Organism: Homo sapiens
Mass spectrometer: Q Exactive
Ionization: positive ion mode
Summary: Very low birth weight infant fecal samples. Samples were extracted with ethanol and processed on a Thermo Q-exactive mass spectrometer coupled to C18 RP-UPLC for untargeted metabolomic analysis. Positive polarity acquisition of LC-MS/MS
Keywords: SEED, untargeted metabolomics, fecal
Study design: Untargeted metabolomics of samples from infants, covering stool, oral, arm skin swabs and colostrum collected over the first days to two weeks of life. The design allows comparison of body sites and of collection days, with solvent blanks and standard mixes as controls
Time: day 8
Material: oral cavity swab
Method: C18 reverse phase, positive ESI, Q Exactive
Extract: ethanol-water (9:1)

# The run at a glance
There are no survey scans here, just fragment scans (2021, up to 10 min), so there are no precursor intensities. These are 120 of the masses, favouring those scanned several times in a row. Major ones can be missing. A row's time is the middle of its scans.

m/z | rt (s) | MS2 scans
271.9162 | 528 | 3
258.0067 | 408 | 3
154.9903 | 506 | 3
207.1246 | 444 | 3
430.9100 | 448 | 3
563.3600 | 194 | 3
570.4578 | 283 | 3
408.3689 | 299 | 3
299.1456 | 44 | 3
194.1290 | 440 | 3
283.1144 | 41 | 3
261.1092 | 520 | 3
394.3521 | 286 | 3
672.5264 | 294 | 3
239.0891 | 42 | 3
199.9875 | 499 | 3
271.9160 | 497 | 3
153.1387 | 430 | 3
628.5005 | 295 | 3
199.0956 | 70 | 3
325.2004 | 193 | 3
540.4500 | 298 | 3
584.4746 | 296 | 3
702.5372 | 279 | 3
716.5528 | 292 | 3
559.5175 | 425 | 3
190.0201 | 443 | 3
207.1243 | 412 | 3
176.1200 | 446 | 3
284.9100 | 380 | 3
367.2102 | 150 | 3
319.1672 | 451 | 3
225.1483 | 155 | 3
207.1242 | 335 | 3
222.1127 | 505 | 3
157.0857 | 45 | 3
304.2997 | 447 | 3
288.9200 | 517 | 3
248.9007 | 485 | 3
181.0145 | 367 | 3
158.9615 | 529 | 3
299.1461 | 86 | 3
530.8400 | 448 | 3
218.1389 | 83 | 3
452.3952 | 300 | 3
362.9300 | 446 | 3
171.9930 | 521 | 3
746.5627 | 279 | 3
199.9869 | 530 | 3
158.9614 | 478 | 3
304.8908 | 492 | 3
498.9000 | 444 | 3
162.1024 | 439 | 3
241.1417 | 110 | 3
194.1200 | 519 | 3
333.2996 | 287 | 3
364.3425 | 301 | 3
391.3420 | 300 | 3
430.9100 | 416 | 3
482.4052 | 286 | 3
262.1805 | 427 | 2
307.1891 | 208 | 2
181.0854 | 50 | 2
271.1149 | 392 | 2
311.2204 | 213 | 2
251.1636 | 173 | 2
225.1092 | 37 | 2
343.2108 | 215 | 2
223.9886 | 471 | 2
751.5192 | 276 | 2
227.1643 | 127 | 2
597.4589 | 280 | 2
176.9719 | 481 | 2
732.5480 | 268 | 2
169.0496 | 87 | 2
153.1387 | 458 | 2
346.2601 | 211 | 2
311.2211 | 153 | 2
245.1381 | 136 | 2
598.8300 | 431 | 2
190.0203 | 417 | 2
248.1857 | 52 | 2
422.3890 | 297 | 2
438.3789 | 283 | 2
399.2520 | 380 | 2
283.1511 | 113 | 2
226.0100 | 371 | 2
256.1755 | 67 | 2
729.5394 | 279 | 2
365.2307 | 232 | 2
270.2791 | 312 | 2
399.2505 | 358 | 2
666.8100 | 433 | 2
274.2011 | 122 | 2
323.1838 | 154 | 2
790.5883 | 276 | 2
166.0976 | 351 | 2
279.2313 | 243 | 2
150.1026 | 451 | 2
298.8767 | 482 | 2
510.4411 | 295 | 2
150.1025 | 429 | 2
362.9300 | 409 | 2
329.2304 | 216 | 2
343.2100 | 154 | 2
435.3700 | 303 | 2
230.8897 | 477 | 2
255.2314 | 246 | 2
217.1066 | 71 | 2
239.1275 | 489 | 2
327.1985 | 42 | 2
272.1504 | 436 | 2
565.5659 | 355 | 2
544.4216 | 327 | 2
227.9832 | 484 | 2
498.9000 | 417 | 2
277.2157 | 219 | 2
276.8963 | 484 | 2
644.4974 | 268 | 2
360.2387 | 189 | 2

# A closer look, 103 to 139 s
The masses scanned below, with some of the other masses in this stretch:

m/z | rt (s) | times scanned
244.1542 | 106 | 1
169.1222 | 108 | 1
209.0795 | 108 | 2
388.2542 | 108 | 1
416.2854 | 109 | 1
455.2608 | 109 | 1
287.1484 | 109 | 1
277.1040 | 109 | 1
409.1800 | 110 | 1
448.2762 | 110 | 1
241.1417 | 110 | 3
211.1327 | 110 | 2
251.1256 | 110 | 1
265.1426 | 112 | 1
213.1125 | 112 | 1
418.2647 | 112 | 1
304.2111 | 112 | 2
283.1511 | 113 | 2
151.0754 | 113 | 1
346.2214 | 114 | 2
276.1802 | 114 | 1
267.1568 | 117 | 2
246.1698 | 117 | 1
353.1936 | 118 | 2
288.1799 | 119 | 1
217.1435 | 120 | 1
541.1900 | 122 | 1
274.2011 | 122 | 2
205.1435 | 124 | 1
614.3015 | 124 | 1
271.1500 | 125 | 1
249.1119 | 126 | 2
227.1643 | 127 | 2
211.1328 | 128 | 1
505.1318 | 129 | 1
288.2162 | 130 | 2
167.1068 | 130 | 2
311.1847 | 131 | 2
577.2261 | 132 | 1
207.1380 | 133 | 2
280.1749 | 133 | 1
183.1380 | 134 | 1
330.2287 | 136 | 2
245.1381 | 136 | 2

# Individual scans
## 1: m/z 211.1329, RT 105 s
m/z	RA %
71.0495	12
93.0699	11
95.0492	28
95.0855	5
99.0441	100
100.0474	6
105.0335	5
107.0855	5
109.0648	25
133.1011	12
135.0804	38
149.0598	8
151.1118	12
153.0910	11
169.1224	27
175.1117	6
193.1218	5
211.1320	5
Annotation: The ion is C12H19O3+. Confidence 1.00.
Peak formulas, by exact mass: 211.1320 precursor | 193.1218 C12H17O2+ (H2O lost) | 175.1117 C12H15O+ (2 H2O lost) | 169.1224 C10H17O2+ (C2H2O lost) | 153.0910 C9H13O2+ (C3H6O lost) | 151.1118 C10H15O+ (C2H4O2 lost) | 149.0598 C9H9O2+ | 135.0804 C9H11O+ (C3H8O2 lost) | 133.1011 C10H13+ (C2H6O3 lost) | 109.0648 C7H9O+ | 107.0855 C8H11+ | 105.0335 C7H5O+ | 99.0441 C5H7O2+ | 95.0855 C7H11+ | 95.0492 C6H7O+ | 93.0699 C7H9+ | 71.0495 C4H7O+

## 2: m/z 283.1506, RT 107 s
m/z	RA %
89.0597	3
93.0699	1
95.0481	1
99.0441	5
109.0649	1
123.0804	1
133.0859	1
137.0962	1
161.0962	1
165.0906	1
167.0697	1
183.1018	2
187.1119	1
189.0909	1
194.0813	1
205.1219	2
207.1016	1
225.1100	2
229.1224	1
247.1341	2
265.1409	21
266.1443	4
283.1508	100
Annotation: Ion formula probably C13H24NaO5+. A better scan would help confirm this. Confidence 0.74.
Peak formulas, by exact mass: 283.1508 precursor | 265.1409 C13H22NaO4+ (H2O lost) | 225.1100 C10H18NaO4+ (C3H6O lost) | 205.1219 C13H17O2+ | 187.1119 C13H15O+ | 183.1018 C10H15O3+ | 165.0906 C10H13O2+ | 161.0962 C11H13O+ | 137.0962 C9H13O+ | 133.0859 C6H13O3+ | 109.0649 C7H9O+ | 99.0441 C5H7O2+ | 95.0481 C6H7O+ | 93.0699 C7H9+ | 89.0597 C4H9O2+

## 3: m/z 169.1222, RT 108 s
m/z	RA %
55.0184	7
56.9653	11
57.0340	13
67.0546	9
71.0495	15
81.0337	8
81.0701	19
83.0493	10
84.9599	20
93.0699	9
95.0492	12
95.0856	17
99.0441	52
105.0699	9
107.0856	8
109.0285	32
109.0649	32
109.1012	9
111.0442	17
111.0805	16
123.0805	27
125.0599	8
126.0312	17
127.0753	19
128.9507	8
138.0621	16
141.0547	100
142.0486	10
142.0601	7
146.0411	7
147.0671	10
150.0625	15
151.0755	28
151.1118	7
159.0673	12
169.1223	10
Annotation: Likely formula C10H16O2 ([M+H]+, ion C10H17O2+).

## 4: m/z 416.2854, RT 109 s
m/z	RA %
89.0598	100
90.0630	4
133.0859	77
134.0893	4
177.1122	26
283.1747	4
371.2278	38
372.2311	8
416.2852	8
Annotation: Likely formula C18H38O9 ([M+NH4]+, ion C18H42NO9+). Confidence 0.84. Likely class: Organooxygen compounds.
Possible structures for C18H38O9 [M+NH4]+ (probability): 41% 3,6,9,12,15,18,21,24-octaoxahexacosan-1-ol, CCOCCOCCOCCOCCOCCOCCOCCOCCO | 59% something else
Peak formulas, by exact mass: 416.2852 precursor | 371.2278 C16H35O9+ (C2H7N lost) | 283.1747 C12H27O7+ | 177.1122 C8H17O4+ | 133.0859 C6H13O3+ | 89.0598 C4H9O2+

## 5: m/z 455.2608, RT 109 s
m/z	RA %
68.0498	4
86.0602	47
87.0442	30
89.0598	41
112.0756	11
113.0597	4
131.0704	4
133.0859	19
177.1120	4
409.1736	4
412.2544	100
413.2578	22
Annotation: Precursor loses HNCO to 412.2544. Fragments with one fitting formula: 89.0598 C4H9O2+, 87.0442 C4H7O2+, 86.0602 C4H8NO+. Ranked ion formulas (unconfirmed): C19H39N2O10+, score 0.09.

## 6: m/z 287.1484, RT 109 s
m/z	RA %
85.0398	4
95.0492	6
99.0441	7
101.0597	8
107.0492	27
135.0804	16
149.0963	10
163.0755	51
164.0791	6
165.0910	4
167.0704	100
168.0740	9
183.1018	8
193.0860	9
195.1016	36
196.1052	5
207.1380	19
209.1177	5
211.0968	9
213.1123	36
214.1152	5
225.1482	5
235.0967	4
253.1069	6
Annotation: Likely formula C14H22O6 ([M+H]+, ion C14H23O6+). Confidence 0.85.
Possible structures for C14H22O6 [M+H]+ (probability): 14% COc1cc(CCCO)cc(OC)c1OC(CO)CO | 86% something else
Peak formulas, by exact mass: 253.1069 C13H17O5+ | 235.0967 C13H15O4+ | 225.1482 C13H21O3+ (CH2O3 lost) | 213.1123 C11H17O4+ (C3H6O2 lost) | 211.0968 C11H15O4+ (C3H8O2 lost) | 209.1177 C12H17O3+ (C2H6O3 lost) | 207.1380 C13H19O2+ (CH4O4 lost) | 195.1016 C11H15O3+ (C3H8O3 lost) | 193.0860 C11H13O3+ | 183.1018 C10H15O3+ | 167.0704 C9H11O3+ | 165.0910 C10H13O2+ | 149.0963 C10H13O+ | 135.0804 C9H11O+ | 107.0492 C7H7O+ | 101.0597 C5H9O2+ | 99.0441 C5H7O2+ | 95.0492 C6H7O+

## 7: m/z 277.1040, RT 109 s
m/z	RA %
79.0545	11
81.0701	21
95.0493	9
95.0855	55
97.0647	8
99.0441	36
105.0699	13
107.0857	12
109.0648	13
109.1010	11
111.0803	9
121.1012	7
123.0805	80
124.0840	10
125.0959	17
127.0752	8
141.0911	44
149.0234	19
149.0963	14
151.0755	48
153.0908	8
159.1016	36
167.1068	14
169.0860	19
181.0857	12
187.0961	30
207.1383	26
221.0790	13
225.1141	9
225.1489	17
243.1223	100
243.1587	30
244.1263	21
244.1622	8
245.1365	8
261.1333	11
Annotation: Likely formula C13H18O5 ([M+Na]+, ion C13H18NaO5+). Another ion of the same compound would help confirm this. Confidence 0.75.
Peak formulas, by exact mass: 221.0790 C10H14NaO4+ (C3H4O lost) | 187.0961 C9H15O4+ (C4H3NaO lost) | 181.0857 C10H13O3+ (C3H5NaO2 lost) | 169.0860 C9H13O3+ | 167.1068 C10H15O2+ | 159.1016 C8H15O3+ | 153.0908 C9H13O2+ | 151.0755 C9H11O2+ | 149.0963 C10H13O+ | 149.0234 C8H5O3+ | 141.0911 C8H13O2+ | 127.0752 C7H11O2+ | 125.0959 C8H13O+ | 121.1012 C9H13+ | 111.0803 C7H11O+ | 109.1010 C8H13+ | 109.0648 C7H9O+ | 107.0857 C8H11+ | 105.0699 C8H9+ | 99.0441 C5H7O2+ | 97.0647 C6H9O+ | 95.0855 C7H11+ | 95.0493 C6H7O+ | 81.0701 C6H9+ | 79.0545 C6H7+

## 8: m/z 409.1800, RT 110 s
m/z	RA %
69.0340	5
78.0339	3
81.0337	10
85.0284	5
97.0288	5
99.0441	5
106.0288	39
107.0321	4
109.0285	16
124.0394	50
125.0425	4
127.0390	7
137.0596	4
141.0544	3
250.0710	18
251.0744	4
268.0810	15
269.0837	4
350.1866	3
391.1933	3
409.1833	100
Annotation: Ion formula probably C19H30NaO8+.

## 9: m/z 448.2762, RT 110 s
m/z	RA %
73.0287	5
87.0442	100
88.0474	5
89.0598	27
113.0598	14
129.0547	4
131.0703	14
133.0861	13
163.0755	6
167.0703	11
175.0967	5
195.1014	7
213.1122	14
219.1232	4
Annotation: Ion formula probably C18H42NO11+. Another ion of the same compound would help confirm this. Confidence 0.63.
Peak formulas, by exact mass: 219.1232 C10H19O5+ | 213.1122 C11H17O4+ | 195.1014 C11H15O3+ | 175.0967 C8H15O4+ | 167.0703 C9H11O3+ | 163.0755 C10H11O2+ | 133.0861 C6H13O3+ | 131.0703 C6H11O3+ | 129.0547 C6H9O3+ | 113.0598 C6H9O2+ | 89.0598 C4H9O2+ | 87.0442 C4H7O2+ | 73.0287 C3H5O2+

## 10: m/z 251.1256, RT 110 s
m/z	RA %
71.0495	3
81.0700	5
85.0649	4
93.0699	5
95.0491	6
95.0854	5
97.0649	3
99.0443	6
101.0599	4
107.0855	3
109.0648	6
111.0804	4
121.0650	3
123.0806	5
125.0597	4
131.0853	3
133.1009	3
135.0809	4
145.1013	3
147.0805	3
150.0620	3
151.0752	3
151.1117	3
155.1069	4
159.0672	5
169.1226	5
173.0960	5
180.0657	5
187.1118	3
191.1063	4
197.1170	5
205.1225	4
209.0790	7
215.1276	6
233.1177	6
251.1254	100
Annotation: Likely formula C12H20O4 ([M+Na]+, ion C12H20NaO4+). A better scan would help confirm this. Confidence 0.82.
Peak formulas, by exact mass: 251.1254 precursor | 215.1276 C11H19O4+ (CHNa lost) | 209.0790 C9H14NaO4+ (C3H6 lost) | 197.1170 C11H17O3+ (CH3NaO lost) | 191.1063 C12H15O2+ | 173.0960 C12H13O+ | 169.1226 C10H17O2+ (C2H3NaO2 lost) | 155.1069 C9H15O2+ (C3H5NaO2 lost) | 151.1117 C10H15O+ | 151.0752 C9H11O2+ | 147.0805 C10H11O+ | 145.1013 C11H13+ | 135.0809 C9H11O+ | 133.1009 C10H13+ | 131.0853 C10H11+ | 125.0597 C7H9O2+ | 121.0650 C8H9O+ | 111.0804 C7H11O+ | 109.0648 C7H9O+ | 107.0855 C8H11+ | 101.0599 C5H9O2+ | 99.0443 C5H7O2+ | 97.0649 C6H9O+ | 95.0854 C7H11+ | 95.0491 C6H7O+ | 93.0699 C7H9+ | 85.0649 C5H9O+ | 81.0700 C6H9+ | 71.0495 C4H7O+

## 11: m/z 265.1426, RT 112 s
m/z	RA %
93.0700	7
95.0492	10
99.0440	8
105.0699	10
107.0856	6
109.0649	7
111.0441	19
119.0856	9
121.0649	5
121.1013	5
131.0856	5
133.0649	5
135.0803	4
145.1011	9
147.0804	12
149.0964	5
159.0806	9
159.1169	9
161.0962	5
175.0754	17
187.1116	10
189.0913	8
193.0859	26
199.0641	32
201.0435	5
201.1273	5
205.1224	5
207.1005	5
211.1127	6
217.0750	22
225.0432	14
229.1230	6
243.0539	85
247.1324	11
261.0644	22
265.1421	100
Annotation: The ion is C15H21O4+. A better scan would help confirm this.

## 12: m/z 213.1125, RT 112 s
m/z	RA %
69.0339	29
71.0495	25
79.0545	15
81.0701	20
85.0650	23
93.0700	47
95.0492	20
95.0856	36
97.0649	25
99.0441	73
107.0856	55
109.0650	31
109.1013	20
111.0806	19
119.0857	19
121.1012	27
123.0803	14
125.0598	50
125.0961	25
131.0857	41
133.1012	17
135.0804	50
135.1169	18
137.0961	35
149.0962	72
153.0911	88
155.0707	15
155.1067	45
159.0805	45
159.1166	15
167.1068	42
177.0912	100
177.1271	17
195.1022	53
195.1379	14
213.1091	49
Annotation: The ion is C11H17O4+. Confidence 1.00.
Peak formulas, by exact mass: 195.1022 C11H15O3+ (H2O lost) | 177.0912 C11H13O2+ (2 H2O lost) | 167.1068 C10H15O2+ (CH2O2 lost) | 159.0805 C11H11O+ (3 H2O lost) | 155.1067 C9H15O2+ (C2H2O2 lost) | 155.0707 C8H11O3+ (C3H6O lost) | 153.0911 C9H13O2+ (C2H4O2 lost) | 149.0962 C10H13O+ (CH2O2 + H2O lost) | 137.0961 C9H13O+ (C2H4O3 lost) | 135.1169 C10H15+ (CH2O4 lost) | 135.0804 C9H11O+ (C2H6O3 lost) | 133.1012 C10H13+ (CH4O4 lost) | 131.0857 C10H11+ | 125.0961 C8H13O+ (C3H4O3 lost) | 125.0598 C7H9O2+ (C4H8O2 lost) | 121.1012 C9H13+ (C2H4O4 lost) | 119.0857 C9H11+ (C2H6O4 lost) | 111.0806 C7H11O+ | 109.1013 C8H13+ | 109.0650 C7H9O+ | 107.0856 C8H11+ | 99.0441 C5H7O2+ | 97.0649 C6H9O+ | 95.0856 C7H11+ | 95.0492 C6H7O+ | 93.0700 C7H9+ | 85.0650 C5H9O+ | 81.0701 C6H9+ | 79.0545 C6H7+ | 71.0495 C4H7O+ | 69.0339 C4H5O+

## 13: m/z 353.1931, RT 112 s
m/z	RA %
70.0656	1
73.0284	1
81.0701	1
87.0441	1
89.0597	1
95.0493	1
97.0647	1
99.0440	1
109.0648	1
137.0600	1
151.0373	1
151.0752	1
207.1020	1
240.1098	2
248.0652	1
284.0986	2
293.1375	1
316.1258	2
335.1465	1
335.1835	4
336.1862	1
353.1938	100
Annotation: Precursor loses H2O to 335.1835. Fragments with one fitting formula: 89.0597 C4H9O2+, 87.0441 C4H7O2+, 81.0701 C6H9+, 73.0284 C3H5O2+, 70.0656 C4H8N+.

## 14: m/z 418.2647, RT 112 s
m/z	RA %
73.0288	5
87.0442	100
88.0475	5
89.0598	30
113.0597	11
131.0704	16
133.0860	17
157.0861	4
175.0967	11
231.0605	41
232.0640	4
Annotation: Likely formula C17H36O10 ([M+NH4]+, ion C17H40NO10+). Confidence 0.75.
Possible structures for C17H36O10 [M+NH4]+ (probability): 17% COC(O)COCCOCCOCCOCCOCCOCCOCCO | 83% something else
Peak formulas, by exact mass: 175.0967 C8H15O4+ | 157.0861 C8H13O3+ | 133.0860 C6H13O3+ | 131.0704 C6H11O3+ | 113.0597 C6H9O2+ | 89.0598 C4H9O2+ | 87.0442 C4H7O2+ | 73.0288 C3H5O2+

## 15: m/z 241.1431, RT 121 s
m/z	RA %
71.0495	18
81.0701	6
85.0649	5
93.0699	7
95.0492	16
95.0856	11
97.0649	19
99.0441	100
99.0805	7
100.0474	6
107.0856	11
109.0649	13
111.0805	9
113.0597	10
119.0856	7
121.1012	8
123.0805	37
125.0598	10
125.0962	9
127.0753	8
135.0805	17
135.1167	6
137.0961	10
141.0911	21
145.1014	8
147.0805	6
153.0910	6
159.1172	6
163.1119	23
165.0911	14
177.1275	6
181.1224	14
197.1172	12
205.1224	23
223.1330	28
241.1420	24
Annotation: The ion is C13H21O4+. Confidence 0.99.
Peak formulas, by exact mass: 241.1420 precursor | 223.1330 C13H19O3+ (H2O lost) | 205.1224 C13H17O2+ (2 H2O lost) | 197.1172 C11H17O3+ (C2H4O lost) | 181.1224 C11H17O2+ (C2H4O2 lost) | 177.1275 C12H17O+ (CH2O2 + H2O lost) | 165.0911 C10H13O2+ (C3H8O2 lost) | 163.1119 C11H15O+ (C2H6O3 lost) | 159.1172 C12H15+ | 153.0910 C9H13O2+ (C4H8O2 lost) | 147.0805 C10H11O+ | 145.1014 C11H13+ | 141.0911 C8H13O2+ | 137.0961 C9H13O+ | 135.1167 C10H15+ | 135.0805 C9H11O+ | 127.0753 C7H11O2+ | 125.0962 C8H13O+ | 125.0598 C7H9O2+ | 121.1012 C9H13+ | 119.0856 C9H11+ | 113.0597 C6H9O2+ | 111.0805 C7H11O+ | 109.0649 C7H9O+ | 107.0856 C8H11+ | 99.0805 C6H11O+ | 99.0441 C5H7O2+ | 97.0649 C6H9O+ | 95.0856 C7H11+ | 95.0492 C6H7O+ | 93.0699 C7H9+ | 85.0649 C5H9O+ | 81.0701 C6H9+ | 71.0495 C4H7O+

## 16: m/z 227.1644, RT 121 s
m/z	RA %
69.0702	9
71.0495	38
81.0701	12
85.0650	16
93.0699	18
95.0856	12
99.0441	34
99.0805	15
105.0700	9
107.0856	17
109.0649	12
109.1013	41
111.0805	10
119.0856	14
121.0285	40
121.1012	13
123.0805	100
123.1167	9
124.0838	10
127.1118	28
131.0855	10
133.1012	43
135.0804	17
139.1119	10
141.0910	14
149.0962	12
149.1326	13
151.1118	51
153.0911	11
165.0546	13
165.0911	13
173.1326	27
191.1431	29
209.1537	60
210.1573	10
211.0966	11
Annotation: Likely formula C13H22O3 ([M+H]+, ion C13H23O3+). Confidence 0.95.
Peak formulas, by exact mass: 209.1537 C13H21O2+ (H2O lost) | 191.1431 C13H19O+ (2 H2O lost) | 173.1326 C13H17+ (3 H2O lost) | 165.0911 C10H13O2+ | 153.0911 C9H13O2+ (C4H10O lost) | 151.1118 C10H15O+ (C3H8O2 lost) | 149.1326 C11H17+ (C2H6O3 lost) | 149.0962 C10H13O+ | 141.0910 C8H13O2+ (C5H10O lost) | 139.1119 C9H15O+ (C4H8O2 lost) | 133.1012 C10H13+ | 131.0855 C10H11+ | 127.1118 C8H15O+ | 123.1167 C9H15+ | 121.1012 C9H13+ | 119.0856 C9H11+ | 111.0805 C7H11O+ | 109.1013 C8H13+ | 109.0649 C7H9O+ | 107.0856 C8H11+ | 105.0700 C8H9+ | 99.0805 C6H11O+ | 99.0441 C5H7O2+ | 95.0856 C7H11+ | 93.0699 C7H9+ | 85.0650 C5H9O+ | 81.0701 C6H9+ | 71.0495 C4H7O+ | 69.0702 C5H9+

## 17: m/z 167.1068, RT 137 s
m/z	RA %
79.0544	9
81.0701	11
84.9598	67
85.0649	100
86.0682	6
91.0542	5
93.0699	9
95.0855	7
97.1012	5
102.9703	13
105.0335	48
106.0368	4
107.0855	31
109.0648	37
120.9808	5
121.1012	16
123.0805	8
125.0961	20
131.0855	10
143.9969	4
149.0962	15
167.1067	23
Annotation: Likely formula C10H14O2 ([M+H]+, ion C10H15O2+). Confidence 0.80.
Peak formulas, by exact mass: 167.1067 precursor | 149.0962 C10H13O+ (H2O lost) | 131.0855 C10H11+ (2 H2O lost) | 125.0961 C8H13O+ (C2H2O lost) | 121.1012 C9H13+ (CH2O2 lost) | 109.0648 C7H9O+ (C3H6O lost) | 107.0855 C8H11+ (C2H4O2 lost) | 105.0335 C7H5O+ | 97.1012 C7H13+ (C3H2O2 lost) | 95.0855 C7H11+ (C3H4O2 lost) | 93.0699 C7H9+ (C3H6O2 lost) | 91.0542 C7H7+ (C3H8O2 lost) | 85.0649 C5H9O+ (C5H6O lost) | 81.0701 C6H9+ (C4H6O2 lost) | 79.0544 C6H7+ (C4H8O2 lost)

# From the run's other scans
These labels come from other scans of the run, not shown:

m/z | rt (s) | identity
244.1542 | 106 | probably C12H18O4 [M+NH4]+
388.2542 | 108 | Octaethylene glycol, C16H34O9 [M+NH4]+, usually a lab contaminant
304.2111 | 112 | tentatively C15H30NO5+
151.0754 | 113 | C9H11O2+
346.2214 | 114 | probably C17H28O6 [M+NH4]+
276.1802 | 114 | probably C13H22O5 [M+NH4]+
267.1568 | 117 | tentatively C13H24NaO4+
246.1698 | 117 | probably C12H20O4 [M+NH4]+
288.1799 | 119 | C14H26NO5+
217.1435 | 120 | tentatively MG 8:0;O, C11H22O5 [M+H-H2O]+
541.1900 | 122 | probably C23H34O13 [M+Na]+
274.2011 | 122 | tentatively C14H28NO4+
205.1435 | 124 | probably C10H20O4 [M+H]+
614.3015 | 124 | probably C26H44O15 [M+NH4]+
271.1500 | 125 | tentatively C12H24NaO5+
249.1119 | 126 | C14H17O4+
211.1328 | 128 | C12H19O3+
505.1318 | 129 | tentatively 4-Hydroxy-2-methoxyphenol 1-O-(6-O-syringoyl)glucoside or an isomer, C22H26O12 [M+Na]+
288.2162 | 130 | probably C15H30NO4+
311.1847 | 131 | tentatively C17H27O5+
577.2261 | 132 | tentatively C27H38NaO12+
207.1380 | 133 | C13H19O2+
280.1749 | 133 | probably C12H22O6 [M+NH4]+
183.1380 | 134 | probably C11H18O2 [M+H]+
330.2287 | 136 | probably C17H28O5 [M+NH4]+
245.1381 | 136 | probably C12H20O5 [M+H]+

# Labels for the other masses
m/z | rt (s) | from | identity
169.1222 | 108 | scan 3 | probably C10H16O2 [M+H]+
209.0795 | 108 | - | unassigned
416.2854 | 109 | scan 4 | probably C18H38O9 [M+NH4]+, in a PEG-type series, so probably a contaminant
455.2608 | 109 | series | likely a PEG-type polymer or detergent, in a series 44.026 Da apart in neutral mass
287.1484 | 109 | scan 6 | probably C14H22O6 [M+H]+
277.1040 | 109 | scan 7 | probably C13H18O5 [M+Na]+
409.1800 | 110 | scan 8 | tentatively C19H30NaO8+
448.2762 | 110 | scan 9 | tentatively C18H42NO11+
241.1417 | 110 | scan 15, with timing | probably [M+H-H2O]+ of the molecule that gives 276.1802 (C13H22O5)
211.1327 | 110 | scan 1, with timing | probably [M+H-H2O]+ of the molecule that gives 251.1256 (C12H20O4)
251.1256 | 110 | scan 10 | probably C12H20O4 [M+Na]+
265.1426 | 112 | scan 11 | probably C15H21O4+
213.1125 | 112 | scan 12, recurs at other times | C11H17O4+ (perhaps background, or a peak's tail)
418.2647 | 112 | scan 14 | probably C17H36O10 [M+NH4]+
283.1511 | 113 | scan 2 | tentatively C13H24NaO5+
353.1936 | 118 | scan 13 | unassigned
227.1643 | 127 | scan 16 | probably C13H22O3 [M+H]+
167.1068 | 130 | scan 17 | probably C10H14O2 [M+H]+

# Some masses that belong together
- At 110 s, 2 masses probably come from one molecule, C12H20O4: 251.1256 [M+Na]+ and 211.1327 [M+H-H2O]+.
- At 114 s, 2 masses probably come from one molecule, C13H22O5: 276.1802 [M+NH4]+ and 241.1417 [M+H-H2O]+.